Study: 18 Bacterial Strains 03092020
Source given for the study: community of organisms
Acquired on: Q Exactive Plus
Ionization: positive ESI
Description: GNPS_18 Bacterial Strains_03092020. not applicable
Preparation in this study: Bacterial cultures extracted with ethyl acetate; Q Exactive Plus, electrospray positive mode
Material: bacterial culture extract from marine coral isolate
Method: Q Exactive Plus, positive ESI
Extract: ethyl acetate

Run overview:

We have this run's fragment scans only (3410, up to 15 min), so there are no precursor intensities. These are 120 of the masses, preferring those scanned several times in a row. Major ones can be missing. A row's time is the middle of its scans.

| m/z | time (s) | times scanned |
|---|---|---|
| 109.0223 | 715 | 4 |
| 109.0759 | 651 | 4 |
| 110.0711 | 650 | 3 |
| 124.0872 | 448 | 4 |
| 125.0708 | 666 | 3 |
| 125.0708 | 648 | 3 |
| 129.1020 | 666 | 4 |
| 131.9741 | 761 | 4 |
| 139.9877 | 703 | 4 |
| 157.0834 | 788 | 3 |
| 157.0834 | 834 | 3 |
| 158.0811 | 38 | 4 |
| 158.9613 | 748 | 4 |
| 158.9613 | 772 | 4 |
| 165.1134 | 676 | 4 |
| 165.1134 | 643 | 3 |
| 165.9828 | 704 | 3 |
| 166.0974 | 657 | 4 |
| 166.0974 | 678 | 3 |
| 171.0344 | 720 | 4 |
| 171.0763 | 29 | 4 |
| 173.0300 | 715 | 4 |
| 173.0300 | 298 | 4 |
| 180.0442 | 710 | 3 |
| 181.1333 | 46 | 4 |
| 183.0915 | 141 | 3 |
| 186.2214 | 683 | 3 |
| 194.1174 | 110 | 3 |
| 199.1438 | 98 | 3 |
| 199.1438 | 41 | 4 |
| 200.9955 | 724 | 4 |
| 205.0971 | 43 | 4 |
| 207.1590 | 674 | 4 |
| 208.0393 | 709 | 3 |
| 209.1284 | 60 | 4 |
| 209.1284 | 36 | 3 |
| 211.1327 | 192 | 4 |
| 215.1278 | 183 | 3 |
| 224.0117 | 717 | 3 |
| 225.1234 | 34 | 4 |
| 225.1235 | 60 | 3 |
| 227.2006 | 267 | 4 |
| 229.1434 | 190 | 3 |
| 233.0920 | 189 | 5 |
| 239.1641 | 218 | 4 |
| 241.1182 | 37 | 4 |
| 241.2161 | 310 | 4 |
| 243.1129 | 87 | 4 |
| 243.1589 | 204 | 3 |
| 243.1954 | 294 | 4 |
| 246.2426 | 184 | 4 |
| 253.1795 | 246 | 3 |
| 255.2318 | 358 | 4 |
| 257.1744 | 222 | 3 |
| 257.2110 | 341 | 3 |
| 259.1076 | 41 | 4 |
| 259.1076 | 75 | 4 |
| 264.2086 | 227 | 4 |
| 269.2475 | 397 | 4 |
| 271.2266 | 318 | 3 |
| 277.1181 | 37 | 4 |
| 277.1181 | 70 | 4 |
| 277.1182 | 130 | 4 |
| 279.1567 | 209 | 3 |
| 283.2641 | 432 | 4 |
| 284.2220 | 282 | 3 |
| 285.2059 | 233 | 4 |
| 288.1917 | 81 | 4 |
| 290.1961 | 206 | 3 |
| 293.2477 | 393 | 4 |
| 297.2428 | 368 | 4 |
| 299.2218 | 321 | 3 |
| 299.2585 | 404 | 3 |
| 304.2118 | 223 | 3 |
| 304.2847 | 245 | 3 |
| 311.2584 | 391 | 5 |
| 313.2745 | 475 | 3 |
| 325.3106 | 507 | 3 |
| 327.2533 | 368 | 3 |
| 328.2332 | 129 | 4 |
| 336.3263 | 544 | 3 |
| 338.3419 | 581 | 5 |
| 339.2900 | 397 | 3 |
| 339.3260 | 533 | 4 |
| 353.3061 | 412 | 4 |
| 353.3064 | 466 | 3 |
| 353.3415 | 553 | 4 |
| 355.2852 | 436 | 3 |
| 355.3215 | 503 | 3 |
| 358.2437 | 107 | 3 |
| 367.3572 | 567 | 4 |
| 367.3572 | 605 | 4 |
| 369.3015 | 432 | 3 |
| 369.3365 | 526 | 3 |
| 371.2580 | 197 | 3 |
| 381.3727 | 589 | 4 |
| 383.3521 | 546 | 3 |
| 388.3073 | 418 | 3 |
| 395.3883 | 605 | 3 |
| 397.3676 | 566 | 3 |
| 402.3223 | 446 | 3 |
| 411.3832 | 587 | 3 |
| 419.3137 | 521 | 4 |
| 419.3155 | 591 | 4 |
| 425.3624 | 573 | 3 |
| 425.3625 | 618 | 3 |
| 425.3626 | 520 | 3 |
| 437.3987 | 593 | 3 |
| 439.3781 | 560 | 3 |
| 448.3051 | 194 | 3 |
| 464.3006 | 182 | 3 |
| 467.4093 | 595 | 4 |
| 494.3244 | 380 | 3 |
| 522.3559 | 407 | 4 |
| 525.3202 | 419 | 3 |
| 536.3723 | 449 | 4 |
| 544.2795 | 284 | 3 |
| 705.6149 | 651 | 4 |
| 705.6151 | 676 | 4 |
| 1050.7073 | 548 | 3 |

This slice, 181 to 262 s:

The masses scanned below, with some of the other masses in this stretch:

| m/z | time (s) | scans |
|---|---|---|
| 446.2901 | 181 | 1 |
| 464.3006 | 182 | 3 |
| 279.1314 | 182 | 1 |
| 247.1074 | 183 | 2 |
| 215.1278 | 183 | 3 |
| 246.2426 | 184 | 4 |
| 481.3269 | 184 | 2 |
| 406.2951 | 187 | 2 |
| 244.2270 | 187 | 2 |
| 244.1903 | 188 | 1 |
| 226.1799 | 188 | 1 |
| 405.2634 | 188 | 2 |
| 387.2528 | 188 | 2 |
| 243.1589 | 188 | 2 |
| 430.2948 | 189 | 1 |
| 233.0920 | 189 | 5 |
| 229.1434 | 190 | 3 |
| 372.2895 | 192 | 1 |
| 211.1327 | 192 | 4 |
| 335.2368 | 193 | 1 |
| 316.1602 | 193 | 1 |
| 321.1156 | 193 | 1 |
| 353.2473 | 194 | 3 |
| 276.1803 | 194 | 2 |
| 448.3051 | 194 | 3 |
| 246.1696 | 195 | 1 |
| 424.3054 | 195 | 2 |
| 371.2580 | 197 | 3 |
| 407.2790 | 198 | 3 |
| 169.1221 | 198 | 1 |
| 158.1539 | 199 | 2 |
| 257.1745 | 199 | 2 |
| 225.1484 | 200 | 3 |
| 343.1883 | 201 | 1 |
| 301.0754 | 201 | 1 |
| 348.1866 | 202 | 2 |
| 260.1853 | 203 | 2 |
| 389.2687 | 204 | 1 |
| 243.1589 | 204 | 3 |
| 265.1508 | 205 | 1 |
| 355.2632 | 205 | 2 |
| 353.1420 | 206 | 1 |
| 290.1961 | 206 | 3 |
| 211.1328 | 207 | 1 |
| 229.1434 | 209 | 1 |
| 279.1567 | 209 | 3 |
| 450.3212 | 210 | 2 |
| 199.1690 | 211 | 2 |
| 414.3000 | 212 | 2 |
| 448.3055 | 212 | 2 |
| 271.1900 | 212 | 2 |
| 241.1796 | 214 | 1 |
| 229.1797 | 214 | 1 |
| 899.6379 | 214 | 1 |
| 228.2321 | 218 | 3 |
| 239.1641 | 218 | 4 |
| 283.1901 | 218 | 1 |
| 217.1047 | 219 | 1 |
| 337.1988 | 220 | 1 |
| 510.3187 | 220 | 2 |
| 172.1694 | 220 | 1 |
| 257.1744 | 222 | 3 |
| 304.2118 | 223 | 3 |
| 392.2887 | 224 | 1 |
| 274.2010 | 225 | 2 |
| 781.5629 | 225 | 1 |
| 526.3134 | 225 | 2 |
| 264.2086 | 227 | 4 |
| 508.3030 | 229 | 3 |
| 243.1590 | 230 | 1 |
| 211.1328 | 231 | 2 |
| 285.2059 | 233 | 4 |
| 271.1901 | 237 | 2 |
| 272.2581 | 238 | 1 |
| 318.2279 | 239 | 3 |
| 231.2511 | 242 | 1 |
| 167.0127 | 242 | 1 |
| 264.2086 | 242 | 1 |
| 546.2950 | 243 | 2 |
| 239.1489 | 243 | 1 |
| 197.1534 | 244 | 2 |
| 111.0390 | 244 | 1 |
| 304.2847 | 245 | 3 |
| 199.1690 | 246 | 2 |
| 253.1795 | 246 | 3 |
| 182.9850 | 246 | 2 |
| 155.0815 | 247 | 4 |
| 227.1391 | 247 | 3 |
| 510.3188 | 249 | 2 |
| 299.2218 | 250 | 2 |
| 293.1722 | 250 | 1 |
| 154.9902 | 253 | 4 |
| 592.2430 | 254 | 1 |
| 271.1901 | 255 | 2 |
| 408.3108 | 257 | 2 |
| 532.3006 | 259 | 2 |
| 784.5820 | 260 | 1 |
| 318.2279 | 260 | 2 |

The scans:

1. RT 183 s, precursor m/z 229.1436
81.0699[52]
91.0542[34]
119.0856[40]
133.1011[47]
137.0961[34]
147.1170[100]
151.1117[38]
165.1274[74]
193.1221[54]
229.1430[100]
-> Level 3: C12H20O4 | [M+H]+ | FA 12:2;O2 or isomer.
Peak assignments: 81.0699 = C6H9+ | 91.0542 = C7H7+ | 119.0856 = C9H11+ | 133.1011 = C10H13+ | 147.1170 = C11H15+ | 165.1274 = C11H17O+ (loss of CH2O2 + H2O) | 193.1221 = C12H17O2+ (loss of 2 H2O) | 229.1430 = C12H21O4+ (precursor)

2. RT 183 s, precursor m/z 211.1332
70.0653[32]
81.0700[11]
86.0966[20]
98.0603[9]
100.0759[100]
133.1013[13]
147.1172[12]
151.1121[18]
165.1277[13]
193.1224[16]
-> Elutes with scan 1, and the two masses fit one molecule, C12H20O4, as [M+H]+ there and [M+H-H2O]+ here. Going by this scan only: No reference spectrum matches. No confident formula. Mass differences fit H2O to 193.1224, CH2O2 to 165.1277, C2H4O2 to 151.1121, CH2O2 + H2O to 147.1172. By mass alone: 165.1277 C11H17O+, 151.1121 C10H15O+, 147.1172 C11H15+, 133.1013 C10H13+, 86.0966 C5H12N+, 81.0700 C6H9+.

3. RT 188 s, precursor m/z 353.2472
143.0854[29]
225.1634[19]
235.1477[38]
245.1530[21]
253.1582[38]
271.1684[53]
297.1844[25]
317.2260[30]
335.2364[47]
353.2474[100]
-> The ion is C24H33O2+. Likely class: Steroids and steroid derivatives.
Peak assignments: 143.0854 = C11H11+ | 225.1634 = C17H21+ | 235.1477 = C18H19+ | 245.1530 = C16H21O2+ | 253.1582 = C18H21O+ | 271.1684 = C18H23O2+ (loss of C6H10) | 297.1844 = C20H25O2+ (loss of C4H8) | 317.2260 = C24H29+ (loss of 2 H2O) | 335.2364 = C24H31O+ (loss of H2O) | 353.2474 = C24H33O2+ (precursor)

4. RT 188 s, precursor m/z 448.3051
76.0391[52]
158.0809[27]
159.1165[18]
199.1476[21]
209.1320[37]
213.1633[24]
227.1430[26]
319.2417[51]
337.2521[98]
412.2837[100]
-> Level 2: glycocholic acid | C26H43NO6 | [M+H-H2O]+ | CC(CCC(O)=NCC(=O)O)C1CCC2C3C(O)CC4CC(O)CCC4(C)C3CC(O)C12C. Class: Lipids and lipid-like molecules / Steroids and steroid derivatives.
Peak assignments: 76.0391 = C2H6NO2+ | 158.0809 = C7H12NO3+ (*C(C)CCC(O)=NCC(=O)O) | 159.1165 = C12H15+ | 199.1476 = C15H19+ | 209.1320 = C16H17+ | 213.1633 = C16H21+ | 227.1430 = C16H19O+ | 319.2417 = C24H31+ | 337.2521 = C24H33O+ | 412.2837 = C26H38NO3+ (loss of 2 H2O)

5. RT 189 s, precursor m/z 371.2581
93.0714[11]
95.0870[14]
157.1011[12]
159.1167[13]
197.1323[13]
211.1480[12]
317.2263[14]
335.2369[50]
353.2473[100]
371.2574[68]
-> The ion is C24H35O3+. Likely class: Steroids and steroid derivatives.
Peak assignments: 157.1011 = C12H13+ | 159.1167 = C12H15+ | 197.1323 = C15H17+ | 211.1480 = C16H19+ | 317.2263 = C24H29+ (loss of 3 H2O) | 335.2369 = C24H31O+ (loss of 2 H2O) | 353.2473 = C24H33O2+ (loss of H2O) | 371.2574 = C24H35O3+ (precursor)

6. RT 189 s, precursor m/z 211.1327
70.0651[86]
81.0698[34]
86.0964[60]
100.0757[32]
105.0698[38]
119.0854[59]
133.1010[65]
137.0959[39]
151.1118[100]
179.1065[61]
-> Elutes with scan 1, and together they fit one molecule, C12H20O4, as [M+H]+ there and [M+H-H2O]+ here. Without that clue: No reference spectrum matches. No confident formula. Mass differences fit CH4O to 179.1065, C2H4O2 to 151.1118. By mass alone: 133.1010 C10H13+, 119.0854 C9H11+, 105.0698 C8H9+, 86.0964 C5H12N+, 81.0698 C6H9+.

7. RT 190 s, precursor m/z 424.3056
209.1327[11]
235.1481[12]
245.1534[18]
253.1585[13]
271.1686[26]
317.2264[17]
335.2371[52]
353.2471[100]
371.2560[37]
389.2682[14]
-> Tentatively 7-Ketodeoxycholic acid, CC(CCC(=O)O)C1CCC2C3C(=O)CC4CC(O)CCC4(C)C3CC(O)C12C (C24H38O5, [M+NH4]+). Likely class: Steroids and steroid derivatives.
Peak assignments: 209.1327 = C16H17+ | 335.2371 = C24H31O+ | 353.2471 = C24H33O2+ | 389.2682 = C24H37O4+ (loss of H2O + NH3)
Ranked candidates for C24H38O5 [M+NH4]+: 66% 7-Ketodeoxycholic acid, CC(CCC(=O)O)C1CCC2C3C(=O)CC4CC(O)CCC4(C)C3CC(O)C12C | 34% something else

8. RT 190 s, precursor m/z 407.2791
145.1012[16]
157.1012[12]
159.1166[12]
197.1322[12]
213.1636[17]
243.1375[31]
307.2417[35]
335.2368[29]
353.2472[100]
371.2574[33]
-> Appears at about the same time as scan 7, and the two masses fit one molecule, C24H38O5, as [M+NH4]+ there and [M+H]+ here. From this scan alone: Putatively 3-alpha-7-beta-12-keto (C24H38O5, [M+H]+): CC(CCC(=O)O)C1CCC2C3C(O)CC4CC(O)CCC4(C)C3CC(=O)C12C. Class: Lipids and lipid-like molecules > Steroids and steroid derivatives.
Peak assignments: 145.1012 = C11H13+ | 157.1012 = C12H13+ | 159.1166 = C12H15+ | 197.1322 = C15H17+ | 213.1636 = C16H21+ | 307.2417 = C23H31+ | 335.2368 = C24H31O+ | 353.2472 = C24H33O2+ (loss of 3 H2O) | 371.2574 = C24H35O3+ (loss of 2 H2O)

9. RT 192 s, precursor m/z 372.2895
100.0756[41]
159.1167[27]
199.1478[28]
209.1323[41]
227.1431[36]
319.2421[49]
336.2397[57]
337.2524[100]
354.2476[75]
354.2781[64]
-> Tentatively CC(CCC(N)=O)C1CCC2C3C(O)CC4CC(O)CCC4(C)C3CC(O)C12C or a related isomer (C24H41NO4, [M+H-2H2O]+). Likely class: Steroids and steroid derivatives.
Peak assignments: 100.0756 = C5H10NO+ | 159.1167 = C12H15+ | 199.1478 = C15H19+ | 227.1431 = C16H19O+ | 319.2421 = C24H31+ (loss of 2 H2O + NH3) | 337.2524 = C24H33O+ (loss of H2O + NH3) | 354.2781 = C24H36NO+ (loss of H2O)
Ranked candidates for C24H41NO4 [M+H-2H2O]+: 38% CC(CCC(N)=O)C1CCC2C3C(O)CC4CC(O)CCC4(C)C3CC(O)C12C | 62% something else

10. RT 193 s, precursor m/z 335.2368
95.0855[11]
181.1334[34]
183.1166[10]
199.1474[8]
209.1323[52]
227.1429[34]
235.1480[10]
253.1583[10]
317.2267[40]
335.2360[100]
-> Ion formula probably C24H31O+.
Peak assignments: 95.0855 = C7H11+ | 183.1166 = C14H15+ | 199.1474 = C15H19+ | 209.1323 = C16H17+ | 227.1429 = C16H19O+ | 235.1480 = C18H19+ | 253.1583 = C18H21O+ (loss of C6H10) | 317.2267 = C24H29+ (loss of H2O) | 335.2360 = C24H31O+ (precursor)

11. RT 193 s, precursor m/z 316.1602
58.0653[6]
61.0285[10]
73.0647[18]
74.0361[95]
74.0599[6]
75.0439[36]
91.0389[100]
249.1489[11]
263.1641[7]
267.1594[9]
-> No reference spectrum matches. Ranked ion formulas (unconfirmed): C11H26NO9+ 0.45. By mass alone: 91.0389 C3H7O3+, 75.0439 C3H7O2+, 74.0599 C3H8NO+, 61.0285 C2H5O2+, 58.0653 C3H8N+.

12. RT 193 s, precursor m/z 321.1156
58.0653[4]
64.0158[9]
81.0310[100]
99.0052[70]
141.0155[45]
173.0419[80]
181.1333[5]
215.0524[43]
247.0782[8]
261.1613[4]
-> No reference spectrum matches. Ranked ion formulas (unconfirmed): C11H22NaO9+ 0.16.

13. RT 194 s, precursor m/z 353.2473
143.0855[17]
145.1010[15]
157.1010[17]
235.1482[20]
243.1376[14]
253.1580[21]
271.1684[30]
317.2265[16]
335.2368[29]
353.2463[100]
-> The ion is C24H33O2+. Likely class: Steroids and steroid derivatives.
Peak assignments: 143.0855 = C11H11+ | 145.1010 = C11H13+ | 157.1010 = C12H13+ | 235.1482 = C18H19+ | 243.1376 = C16H19O2+ | 253.1580 = C18H21O+ | 271.1684 = C18H23O2+ (loss of C6H10) | 317.2265 = C24H29+ (loss of 2 H2O) | 335.2368 = C24H31O+ (loss of H2O) | 353.2463 = C24H33O2+ (precursor)

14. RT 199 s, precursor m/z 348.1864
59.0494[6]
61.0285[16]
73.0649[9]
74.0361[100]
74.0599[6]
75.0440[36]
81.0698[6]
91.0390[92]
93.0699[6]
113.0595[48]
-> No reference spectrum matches. No confident formula. By mass alone: 93.0699 C7H9+, 91.0390 C3H7O3+, 81.0698 C6H9+, 75.0440 C3H7O2+, 74.0599 C3H8NO+, 61.0285 C2H5O2+, 59.0494 C3H7O+.

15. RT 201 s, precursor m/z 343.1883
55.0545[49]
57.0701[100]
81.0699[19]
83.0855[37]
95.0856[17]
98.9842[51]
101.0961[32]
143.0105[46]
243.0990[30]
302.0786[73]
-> Tentatively bis(2-butoxyethyl) 2-hydroxyethyl phosphate, CCCCOCCOP(=O)(OCCO)OCCOCCCC or a related isomer (C14H31O7P, [M+H]+). Likely class: Organic phosphoric acids and derivatives.
Peak assignments: 55.0545 = C4H7+ | 57.0701 = C4H9+ | 81.0699 = C6H9+ | 83.0855 = C6H11+ | 95.0856 = C7H11+ | 98.9842 = H4O4P+ | 101.0961 = C6H13O+ | 143.0105 = C2H8O5P+ | 243.0990 = C8H20O6P+
Ranked candidates for C14H31O7P [M+H]+: 41% bis(2-butoxyethyl) 2-hydroxyethyl phosphate, CCCCOCCOP(=O)(OCCO)OCCOCCCC | 6% CCCCOCCOCCOP(=O)(O)OCCOCCCC (in silico) | 53% something else

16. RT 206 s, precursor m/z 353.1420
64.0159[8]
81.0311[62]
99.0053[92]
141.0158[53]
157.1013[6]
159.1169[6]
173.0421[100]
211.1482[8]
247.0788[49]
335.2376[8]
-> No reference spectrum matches. Ranked ion formulas (unconfirmed): C12H26NaO10+ 0.13. By mass alone: 159.1169 C12H15+, 157.1013 C12H13+.

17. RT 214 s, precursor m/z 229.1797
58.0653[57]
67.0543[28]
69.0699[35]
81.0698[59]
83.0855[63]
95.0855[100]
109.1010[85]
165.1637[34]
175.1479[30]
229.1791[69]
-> Ion C13H25O3+, likely [M+H]+ of C13H24O3; structure open.
Peak assignments: 67.0543 = C5H7+ | 69.0699 = C5H9+ | 81.0698 = C6H9+ | 83.0855 = C6H11+ | 95.0855 = C7H11+ | 109.1010 = C8H13+ | 165.1637 = C12H21+ (loss of CH2O2 + H2O) | 175.1479 = C13H19+ (loss of 3 H2O) | 229.1791 = C13H25O3+ (precursor)

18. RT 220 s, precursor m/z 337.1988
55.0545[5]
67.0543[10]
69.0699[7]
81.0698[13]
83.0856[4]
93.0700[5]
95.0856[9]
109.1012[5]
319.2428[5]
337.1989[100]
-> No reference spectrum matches. No confident formula. By mass alone: 109.1012 C8H13+, 95.0856 C7H11+, 93.0700 C7H9+, 83.0856 C6H11+, 81.0698 C6H9+, 69.0699 C5H9+, 67.0543 C5H7+, 55.0545 C4H7+.

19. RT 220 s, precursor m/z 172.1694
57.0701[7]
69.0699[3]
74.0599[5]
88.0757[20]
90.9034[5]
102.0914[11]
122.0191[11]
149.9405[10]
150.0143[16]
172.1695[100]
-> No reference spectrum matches. No confident formula. By mass alone: 88.0757 C4H10NO+, 74.0599 C3H8NO+, 69.0699 C5H9+, 57.0701 C4H9+.

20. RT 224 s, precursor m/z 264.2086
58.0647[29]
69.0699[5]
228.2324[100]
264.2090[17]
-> Ion formula probably C14H31ClNO+.
Peak assignments: 58.0647 = C3H8N+ | 69.0699 = C5H9+ | 228.2324 = C14H30NO+ (loss of HCl) | 264.2090 = C14H31ClNO+ (precursor)

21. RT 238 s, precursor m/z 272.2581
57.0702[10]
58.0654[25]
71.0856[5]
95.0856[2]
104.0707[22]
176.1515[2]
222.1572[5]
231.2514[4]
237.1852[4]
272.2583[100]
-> Likely 2-(Dodecyldimethylammonio)acetate, CCCCCCCCCCCC[N+](C)(C)CC(=O)[O-] or a close isomer (C16H33NO2, [M+H]+). Likely class: Carboxylic acids and derivatives.
Peak assignments: 57.0702 = C4H9+ | 58.0654 = C3H8N+ | 71.0856 = C5H11+ | 95.0856 = C7H11+ | 104.0707 = C4H10NO2+ | 272.2583 = C16H34NO2+ (precursor)

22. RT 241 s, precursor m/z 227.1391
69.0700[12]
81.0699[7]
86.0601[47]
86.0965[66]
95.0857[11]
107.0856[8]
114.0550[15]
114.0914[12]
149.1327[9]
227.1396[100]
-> Tentatively cyclo(L-Leu-L-4-Hyp), CC(C)CC1NC(=O)C2CC(O)CN2C1=O or a related isomer (C11H18N2O3, [M+H]+).
Peak assignments: 69.0700 = C5H9+ | 81.0699 = C6H9+ | 86.0601 = C4H8NO+ | 86.0965 = C5H12N+ | 95.0857 = C7H11+ | 107.0856 = C8H11+ | 114.0550 = C5H8NO2+ | 114.0914 = C6H12NO+ | 227.1396 = C11H19N2O3+ (precursor)
Ranked candidates for C11H18N2O3 [M+H]+: 11% cyclo(L-Leu-L-4-Hyp), CC(C)CC1NC(=O)C2CC(O)CN2C1=O | 6% CC(C)CC1NC(=O)C2C(O)CCN2C1=O | 5% CCC(C)C1NC(=O)C2CC(O)CN2C1=O | 5% CCC(C)C1NC(=O)C2C(O)CCN2C1=O | 73% something else

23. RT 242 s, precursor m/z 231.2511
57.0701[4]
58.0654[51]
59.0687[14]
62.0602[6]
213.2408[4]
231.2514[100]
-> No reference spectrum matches. No confident formula.

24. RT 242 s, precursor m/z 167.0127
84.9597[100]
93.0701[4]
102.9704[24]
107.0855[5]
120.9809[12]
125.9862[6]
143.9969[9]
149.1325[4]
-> Reads as inorganic or metal-containing ion.

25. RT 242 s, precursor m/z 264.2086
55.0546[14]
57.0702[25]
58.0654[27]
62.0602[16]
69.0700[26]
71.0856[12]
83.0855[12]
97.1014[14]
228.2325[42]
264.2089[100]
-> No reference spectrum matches. No confident formula. Mass differences fit HCl to 228.2325. By mass alone: 97.1014 C7H13+, 83.0855 C6H11+, 71.0856 C5H11+, 69.0700 C5H9+, 62.0602 C2H8NO+, 58.0654 C3H8N+, 57.0702 C4H9+, 55.0546 C4H7+.

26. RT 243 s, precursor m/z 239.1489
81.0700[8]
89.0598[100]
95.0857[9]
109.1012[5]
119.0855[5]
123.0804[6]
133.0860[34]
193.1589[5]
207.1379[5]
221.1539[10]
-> Likely pentaethylene glycol, OCCOCCOCCOCCOCCO (C10H22O6, [M+H]+).
Peak assignments: 81.0700 = C6H9+ | 89.0598 = C4H9O2+ (*CCOCCO) | 95.0857 = C7H11+ | 109.1012 = C8H13+ | 119.0855 = C9H11+ | 123.0804 = C8H11O+ | 133.0860 = C6H13O3+ (*CCOCCOCCO)
Ranked candidates for C10H22O6 [M+H]+: 87% pentaethylene glycol, OCCOCCOCCOCCOCCO | 3% OCCOCC(COCCO)COCCO | 10% something else

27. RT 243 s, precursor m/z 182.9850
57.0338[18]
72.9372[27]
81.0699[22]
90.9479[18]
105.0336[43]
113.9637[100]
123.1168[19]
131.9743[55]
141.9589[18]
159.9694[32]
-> Reads as inorganic or metal-containing ion. This scan alone may not settle the call.

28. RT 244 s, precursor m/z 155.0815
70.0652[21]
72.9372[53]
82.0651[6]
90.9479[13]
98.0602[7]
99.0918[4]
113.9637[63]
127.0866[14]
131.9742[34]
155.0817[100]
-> The ion is C7H11N2O2+. Much of the strong signal is not assigned to this ion.

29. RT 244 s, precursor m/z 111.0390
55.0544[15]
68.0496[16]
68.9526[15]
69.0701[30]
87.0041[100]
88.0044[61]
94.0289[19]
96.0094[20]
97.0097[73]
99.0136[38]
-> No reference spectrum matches. No confident formula.

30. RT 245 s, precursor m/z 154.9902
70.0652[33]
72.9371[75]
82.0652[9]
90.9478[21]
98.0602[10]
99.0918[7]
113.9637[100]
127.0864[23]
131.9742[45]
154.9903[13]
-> Reads as iron adduct ion (FeC4H7N2O+).

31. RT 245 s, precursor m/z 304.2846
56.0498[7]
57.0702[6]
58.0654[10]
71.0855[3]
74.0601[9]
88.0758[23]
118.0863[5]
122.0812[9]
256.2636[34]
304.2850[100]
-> Tentatively N,N-bis(2-hydroxyethyl)tridecan-1-amine oxide, CCCCCCCCCCCCC[N+]([O-])(CCO)CCO or a related isomer (C17H37NO3, [M+H]+). Likely class: Organonitrogen compounds.
Peak assignments: 56.0498 = C3H6N+ | 57.0702 = C4H9+ | 58.0654 = C3H8N+ | 71.0855 = C5H11+ | 74.0601 = C3H8NO+ | 88.0758 = C4H10NO+ | 118.0863 = C5H12NO2+ | 122.0812 = C4H12NO3+ | 256.2636 = C16H34NO+ (loss of CH4O2) | 304.2850 = C17H38NO3+ (precursor)

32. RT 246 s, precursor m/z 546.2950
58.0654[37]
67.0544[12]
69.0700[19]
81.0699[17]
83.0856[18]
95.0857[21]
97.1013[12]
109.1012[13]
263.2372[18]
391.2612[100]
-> Ion formula probably C23H48NO11S+. This spectrum alone may not be enough to confirm it.
Peak assignments: 67.0544 = C5H7+ | 69.0700 = C5H9+ | 81.0699 = C6H9+ | 83.0856 = C6H11+ | 95.0857 = C7H11+ | 97.1013 = C7H13+ | 109.1012 = C8H13+ | 263.2372 = C18H31O+

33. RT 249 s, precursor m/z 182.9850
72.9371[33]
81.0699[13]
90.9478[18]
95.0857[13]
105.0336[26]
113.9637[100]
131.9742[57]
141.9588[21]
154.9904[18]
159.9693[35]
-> Reads as inorganic or metal-containing ion. This scan alone may not settle the call.

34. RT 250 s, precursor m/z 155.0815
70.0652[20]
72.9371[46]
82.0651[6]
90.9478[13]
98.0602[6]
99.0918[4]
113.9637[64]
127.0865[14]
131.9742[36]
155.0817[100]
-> The ion is C7H11N2O2+. Much of the strong signal is not assigned to this ion.

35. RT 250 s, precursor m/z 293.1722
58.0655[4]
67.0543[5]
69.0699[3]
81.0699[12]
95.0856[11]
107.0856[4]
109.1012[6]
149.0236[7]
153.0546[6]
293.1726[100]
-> Tentatively the lipid FA 14:2;O2 methyl ester (C15H26O4, [M+Na]+).
Peak assignments: 67.0543 = C5H7+ | 69.0699 = C5H9+ | 81.0699 = C6H9+ | 95.0856 = C7H11+ | 107.0856 = C8H11+ | 109.1012 = C8H13+ | 153.0546 = C8H9O3+ | 293.1726 = C15H26NaO4+ (precursor)

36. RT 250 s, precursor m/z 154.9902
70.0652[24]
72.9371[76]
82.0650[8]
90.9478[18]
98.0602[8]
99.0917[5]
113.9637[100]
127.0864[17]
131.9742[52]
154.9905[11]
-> Reads as iron adduct ion (FeC4H7N2O+).

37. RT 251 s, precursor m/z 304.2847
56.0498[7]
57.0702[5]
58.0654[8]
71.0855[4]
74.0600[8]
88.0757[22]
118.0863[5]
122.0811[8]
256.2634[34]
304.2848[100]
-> Tentatively N,N-bis(2-hydroxyethyl)tridecan-1-amine oxide, CCCCCCCCCCCCC[N+]([O-])(CCO)CCO or a related isomer (C17H37NO3, [M+H]+). Likely class: Organonitrogen compounds.
Peak assignments: 56.0498 = C3H6N+ | 57.0702 = C4H9+ | 58.0654 = C3H8N+ | 71.0855 = C5H11+ | 74.0600 = C3H8NO+ | 88.0757 = C4H10NO+ | 118.0863 = C5H12NO2+ | 122.0811 = C4H12NO3+ | 256.2634 = C16H34NO+ (loss of CH4O2) | 304.2848 = C17H38NO3+ (precursor)

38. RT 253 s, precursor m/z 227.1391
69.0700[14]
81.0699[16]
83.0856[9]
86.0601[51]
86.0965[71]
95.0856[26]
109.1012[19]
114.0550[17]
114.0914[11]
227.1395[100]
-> Tentatively cyclo(L-Leu-L-4-Hyp), CC(C)CC1NC(=O)C2CC(O)CN2C1=O or a related isomer (C11H18N2O3, [M+H]+). Likely class: Carboxylic acids and derivatives.
Peak assignments: 69.0700 = C5H9+ | 81.0699 = C6H9+ | 83.0856 = C6H11+ | 86.0601 = C4H8NO+ | 86.0965 = C5H12N+ | 95.0856 = C7H11+ | 109.1012 = C8H13+ | 114.0550 = C5H8NO2+ | 114.0914 = C6H12NO+ | 227.1395 = C11H19N2O3+ (precursor)
Ranked candidates for C11H18N2O3 [M+H]+: 11% cyclo(L-Leu-L-4-Hyp), CC(C)CC1NC(=O)C2CC(O)CN2C1=O | 6% CC(C)CC1NC(=O)C2C(O)CCN2C1=O | 5% CCC(C)C1NC(=O)C2CC(O)CN2C1=O | 5% CCC(C)C1NC(=O)C2C(O)CCN2C1=O | 73% something else

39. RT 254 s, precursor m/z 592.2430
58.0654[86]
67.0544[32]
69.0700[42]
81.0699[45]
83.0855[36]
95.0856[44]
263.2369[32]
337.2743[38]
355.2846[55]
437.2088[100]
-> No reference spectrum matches. Ranked ion formulas (unconfirmed): C26H44NO10P2+ 0.26. By mass alone: 95.0856 C7H11+, 83.0855 C6H11+, 81.0699 C6H9+, 69.0700 C5H9+, 67.0544 C5H7+, 58.0654 C3H8N+.

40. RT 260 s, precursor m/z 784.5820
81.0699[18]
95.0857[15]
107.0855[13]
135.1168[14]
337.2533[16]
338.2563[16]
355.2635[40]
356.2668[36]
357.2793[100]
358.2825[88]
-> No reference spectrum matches. No confident formula. By mass alone: 135.1168 C10H15+, 107.0855 C8H11+, 95.0857 C7H11+, 81.0699 C6H9+.

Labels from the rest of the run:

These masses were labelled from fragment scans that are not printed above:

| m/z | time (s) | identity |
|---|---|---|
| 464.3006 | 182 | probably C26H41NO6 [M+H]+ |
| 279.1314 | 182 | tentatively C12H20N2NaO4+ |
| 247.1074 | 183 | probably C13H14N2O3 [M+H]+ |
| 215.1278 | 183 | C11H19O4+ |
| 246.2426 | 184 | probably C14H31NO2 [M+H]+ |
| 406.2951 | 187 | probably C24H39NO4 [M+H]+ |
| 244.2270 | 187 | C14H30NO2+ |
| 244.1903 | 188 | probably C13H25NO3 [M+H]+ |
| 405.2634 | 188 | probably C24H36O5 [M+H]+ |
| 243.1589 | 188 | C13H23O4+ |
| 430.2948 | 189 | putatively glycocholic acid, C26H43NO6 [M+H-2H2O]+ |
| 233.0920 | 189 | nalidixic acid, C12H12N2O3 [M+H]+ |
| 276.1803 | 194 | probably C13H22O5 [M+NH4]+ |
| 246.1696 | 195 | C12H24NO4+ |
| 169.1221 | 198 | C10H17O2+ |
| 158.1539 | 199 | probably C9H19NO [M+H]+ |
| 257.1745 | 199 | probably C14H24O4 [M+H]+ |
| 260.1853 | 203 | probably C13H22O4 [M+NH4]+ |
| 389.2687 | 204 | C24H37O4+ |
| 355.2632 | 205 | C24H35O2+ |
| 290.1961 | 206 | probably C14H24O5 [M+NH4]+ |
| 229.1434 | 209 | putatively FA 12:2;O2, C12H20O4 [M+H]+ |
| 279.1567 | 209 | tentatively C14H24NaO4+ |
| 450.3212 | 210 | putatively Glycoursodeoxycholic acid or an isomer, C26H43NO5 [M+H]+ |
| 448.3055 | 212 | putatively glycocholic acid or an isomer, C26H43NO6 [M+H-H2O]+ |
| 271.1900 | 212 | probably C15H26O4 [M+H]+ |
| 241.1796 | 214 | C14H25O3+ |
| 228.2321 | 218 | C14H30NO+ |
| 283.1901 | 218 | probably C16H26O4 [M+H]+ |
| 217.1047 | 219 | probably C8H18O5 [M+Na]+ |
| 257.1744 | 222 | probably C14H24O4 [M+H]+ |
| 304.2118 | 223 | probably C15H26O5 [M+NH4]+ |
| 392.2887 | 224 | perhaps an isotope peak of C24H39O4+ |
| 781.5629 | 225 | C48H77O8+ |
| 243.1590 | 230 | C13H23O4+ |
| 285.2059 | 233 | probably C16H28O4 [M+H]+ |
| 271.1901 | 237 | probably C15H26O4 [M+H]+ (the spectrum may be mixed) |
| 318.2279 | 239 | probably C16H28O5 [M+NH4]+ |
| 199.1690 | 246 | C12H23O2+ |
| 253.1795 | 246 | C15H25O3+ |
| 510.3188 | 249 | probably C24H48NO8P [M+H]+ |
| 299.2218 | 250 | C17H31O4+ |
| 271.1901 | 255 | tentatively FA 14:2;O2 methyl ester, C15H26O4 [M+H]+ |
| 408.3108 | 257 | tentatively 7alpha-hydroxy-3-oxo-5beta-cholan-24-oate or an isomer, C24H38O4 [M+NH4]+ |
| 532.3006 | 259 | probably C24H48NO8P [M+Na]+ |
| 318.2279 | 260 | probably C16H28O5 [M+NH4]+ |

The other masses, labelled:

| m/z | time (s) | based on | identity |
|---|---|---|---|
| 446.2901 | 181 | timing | probably [M+H-H2O]+ of the molecule that gives 464.3006 (C26H41NO6) |
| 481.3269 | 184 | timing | probably [M+NH4]+ of the molecule that gives 464.3006 (C26H41NO6) |
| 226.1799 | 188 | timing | probably [M+H-H2O]+ of the molecule that gives 244.1903 (C13H25NO3) |
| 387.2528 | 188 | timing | probably [M+H-H2O]+ of the molecule that gives 405.2634 (C24H36O5) |
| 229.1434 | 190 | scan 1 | tentatively FA 12:2;O2 or an isomer, C12H20O4 [M+H]+ |
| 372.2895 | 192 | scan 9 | tentatively CC(CCC(N)=O)C1CCC2C3C(O)CC4CC(O)CCC4(C)C3CC(O)C12C or an isomer, C24H41NO4 [M+H-2H2O]+ |
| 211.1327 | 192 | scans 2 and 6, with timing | probably [M+H-H2O]+ of the molecule that gives 229.1434 (tentatively FA 12:2;O2 or an isomer) |
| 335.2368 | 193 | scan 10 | tentatively C24H31O+ |
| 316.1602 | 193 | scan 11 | unknown |
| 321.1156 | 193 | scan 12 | unknown |
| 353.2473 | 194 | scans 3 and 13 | C24H33O2+ |
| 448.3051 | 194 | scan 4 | putatively glycocholic acid, C26H43NO6 [M+H-H2O]+ |
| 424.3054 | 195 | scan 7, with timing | tentatively 7-Ketodeoxycholic acid, C24H38O5 [M+NH4]+, though it may just be [M+NH4]+ of the molecule that gives 407.2790 (putatively 3-alpha-7-beta-12-keto) |
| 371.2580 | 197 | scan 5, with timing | probably [M+H-2H2O]+ of the molecule that gives 407.2790 (putatively 3-alpha-7-beta-12-keto) |
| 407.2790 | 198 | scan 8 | putatively 3-alpha-7-beta-12-keto, C24H38O5 [M+H]+ |
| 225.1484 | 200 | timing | probably [M+H-H2O]+ of the molecule that gives 260.1853 (C13H22O4) |
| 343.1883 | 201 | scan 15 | tentatively bis(2-butoxyethyl) 2-hydroxyethyl phosphate or an isomer, C14H31O7P [M+H]+, usually a lab contaminant |
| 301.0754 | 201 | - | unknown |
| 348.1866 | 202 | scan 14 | unknown |
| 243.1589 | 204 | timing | probably [M+H]+ of the molecule that gives 260.1853 (C13H22O4) |
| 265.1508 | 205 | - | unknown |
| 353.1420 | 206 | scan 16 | unknown |
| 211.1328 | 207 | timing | probably [M+H-H2O]+ of the molecule that gives 229.1434 (putatively FA 12:2;O2) |
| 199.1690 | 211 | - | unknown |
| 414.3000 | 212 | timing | probably [M+H-2H2O]+ of the molecule that gives 450.3212 (putatively Glycoursodeoxycholic acid or an isomer) |
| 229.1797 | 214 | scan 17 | probably C13H24O3 [M+H]+ |
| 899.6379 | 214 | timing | probably [2M+H]+ of the molecule that gives 450.3212 (putatively Glycoursodeoxycholic acid or an isomer) |
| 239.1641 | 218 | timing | probably [M+H-H2O]+ of the molecule that gives 257.1744 (C14H24O4) |
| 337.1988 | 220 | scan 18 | unknown |
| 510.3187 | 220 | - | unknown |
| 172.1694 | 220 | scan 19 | unknown |
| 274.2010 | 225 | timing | probably [M+NH4]+ of the molecule that gives 257.1744 (C14H24O4) |
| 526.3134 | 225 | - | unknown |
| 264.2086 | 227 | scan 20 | tentatively C14H31ClNO+ |
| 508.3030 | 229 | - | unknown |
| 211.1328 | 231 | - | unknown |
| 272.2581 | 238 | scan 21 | likely 2-(Dodecyldimethylammonio)acetate or an isomer, C16H33NO2 [M+H]+, usually a lab contaminant |
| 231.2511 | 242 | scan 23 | unknown |
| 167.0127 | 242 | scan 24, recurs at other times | probably an inorganic or metal-containing ion (perhaps background, or a peak's tail) |
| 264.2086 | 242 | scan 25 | unknown |
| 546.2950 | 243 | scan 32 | tentatively C23H48NO11S+ |
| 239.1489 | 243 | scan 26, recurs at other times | likely pentaethylene glycol, C10H22O6 [M+H]+, usually a lab contaminant (perhaps background, or a peak's tail) |
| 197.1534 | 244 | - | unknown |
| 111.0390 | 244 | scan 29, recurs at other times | unknown (perhaps background, or a peak's tail) |
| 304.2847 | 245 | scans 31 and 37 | tentatively N,N-bis(2-hydroxyethyl)tridecan-1-amine oxide or an isomer, C17H37NO3 [M+H]+, usually a lab contaminant |
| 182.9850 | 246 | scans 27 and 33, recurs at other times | probably an inorganic or metal-containing ion (perhaps background, or a peak's tail) |
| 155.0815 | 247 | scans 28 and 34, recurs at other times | probably C7H11N2O2+ (the spectrum may be mixed) (perhaps background, or a peak's tail) |
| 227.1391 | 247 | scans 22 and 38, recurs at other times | tentatively cyclo(L-Leu-L-4-Hyp) or an isomer, C11H18N2O3 [M+H]+ (perhaps background, or a peak's tail) |
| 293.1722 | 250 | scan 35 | tentatively FA 14:2;O2 methyl ester, C15H26O4 [M+Na]+ |
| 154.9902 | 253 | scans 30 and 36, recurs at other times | probably an iron adduct ion (perhaps background, or a peak's tail) |
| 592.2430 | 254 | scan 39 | unknown |
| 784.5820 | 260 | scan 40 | unknown |

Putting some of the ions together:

- At 182 s, 3 masses probably come from one molecule, C26H41NO6: 464.3006 [M+H]+, 481.3269 [M+NH4]+ and 446.2901 [M+H-H2O]+.
- At 188 s, 2 masses probably come from one molecule, C13H25NO3: 244.1903 [M+H]+ and 226.1799 [M+H-H2O]+.
- At 188 s, 2 masses probably come from one molecule, C24H36O5: 405.2634 [M+H]+ and 387.2528 [M+H-H2O]+.
- At 190 s, 2 masses probably come from one molecule, tentatively FA 12:2;O2 or an isomer (C12H20O4): 229.1434 [M+H]+ and 211.1327 [M+H-H2O]+.
- At 198 s, 2 masses probably come from one molecule, putatively 3-alpha-7-beta-12-keto (C24H38O5): 407.2790 [M+H]+ and 371.2580 [M+H-2H2O]+.
- At 203 s, 3 masses probably come from one molecule, C13H22O4: 260.1853 [M+NH4]+, 243.1589 [M+H]+ and 225.1484 [M+H-H2O]+.
- At 209 s, 2 masses probably come from one molecule, putatively FA 12:2;O2 (C12H20O4): 229.1434 [M+H]+ and 211.1328 [M+H-H2O]+.
- At 210 s, 3 masses probably come from one molecule, putatively Glycoursodeoxycholic acid or an isomer (C26H43NO5): 450.3212 [M+H]+, 414.3000 [M+H-2H2O]+ and 899.6379 [2M+H]+.
- At 222 s, 3 masses probably come from one molecule, C14H24O4: 257.1744 [M+H]+, 274.2010 [M+NH4]+ and 239.1641 [M+H-H2O]+.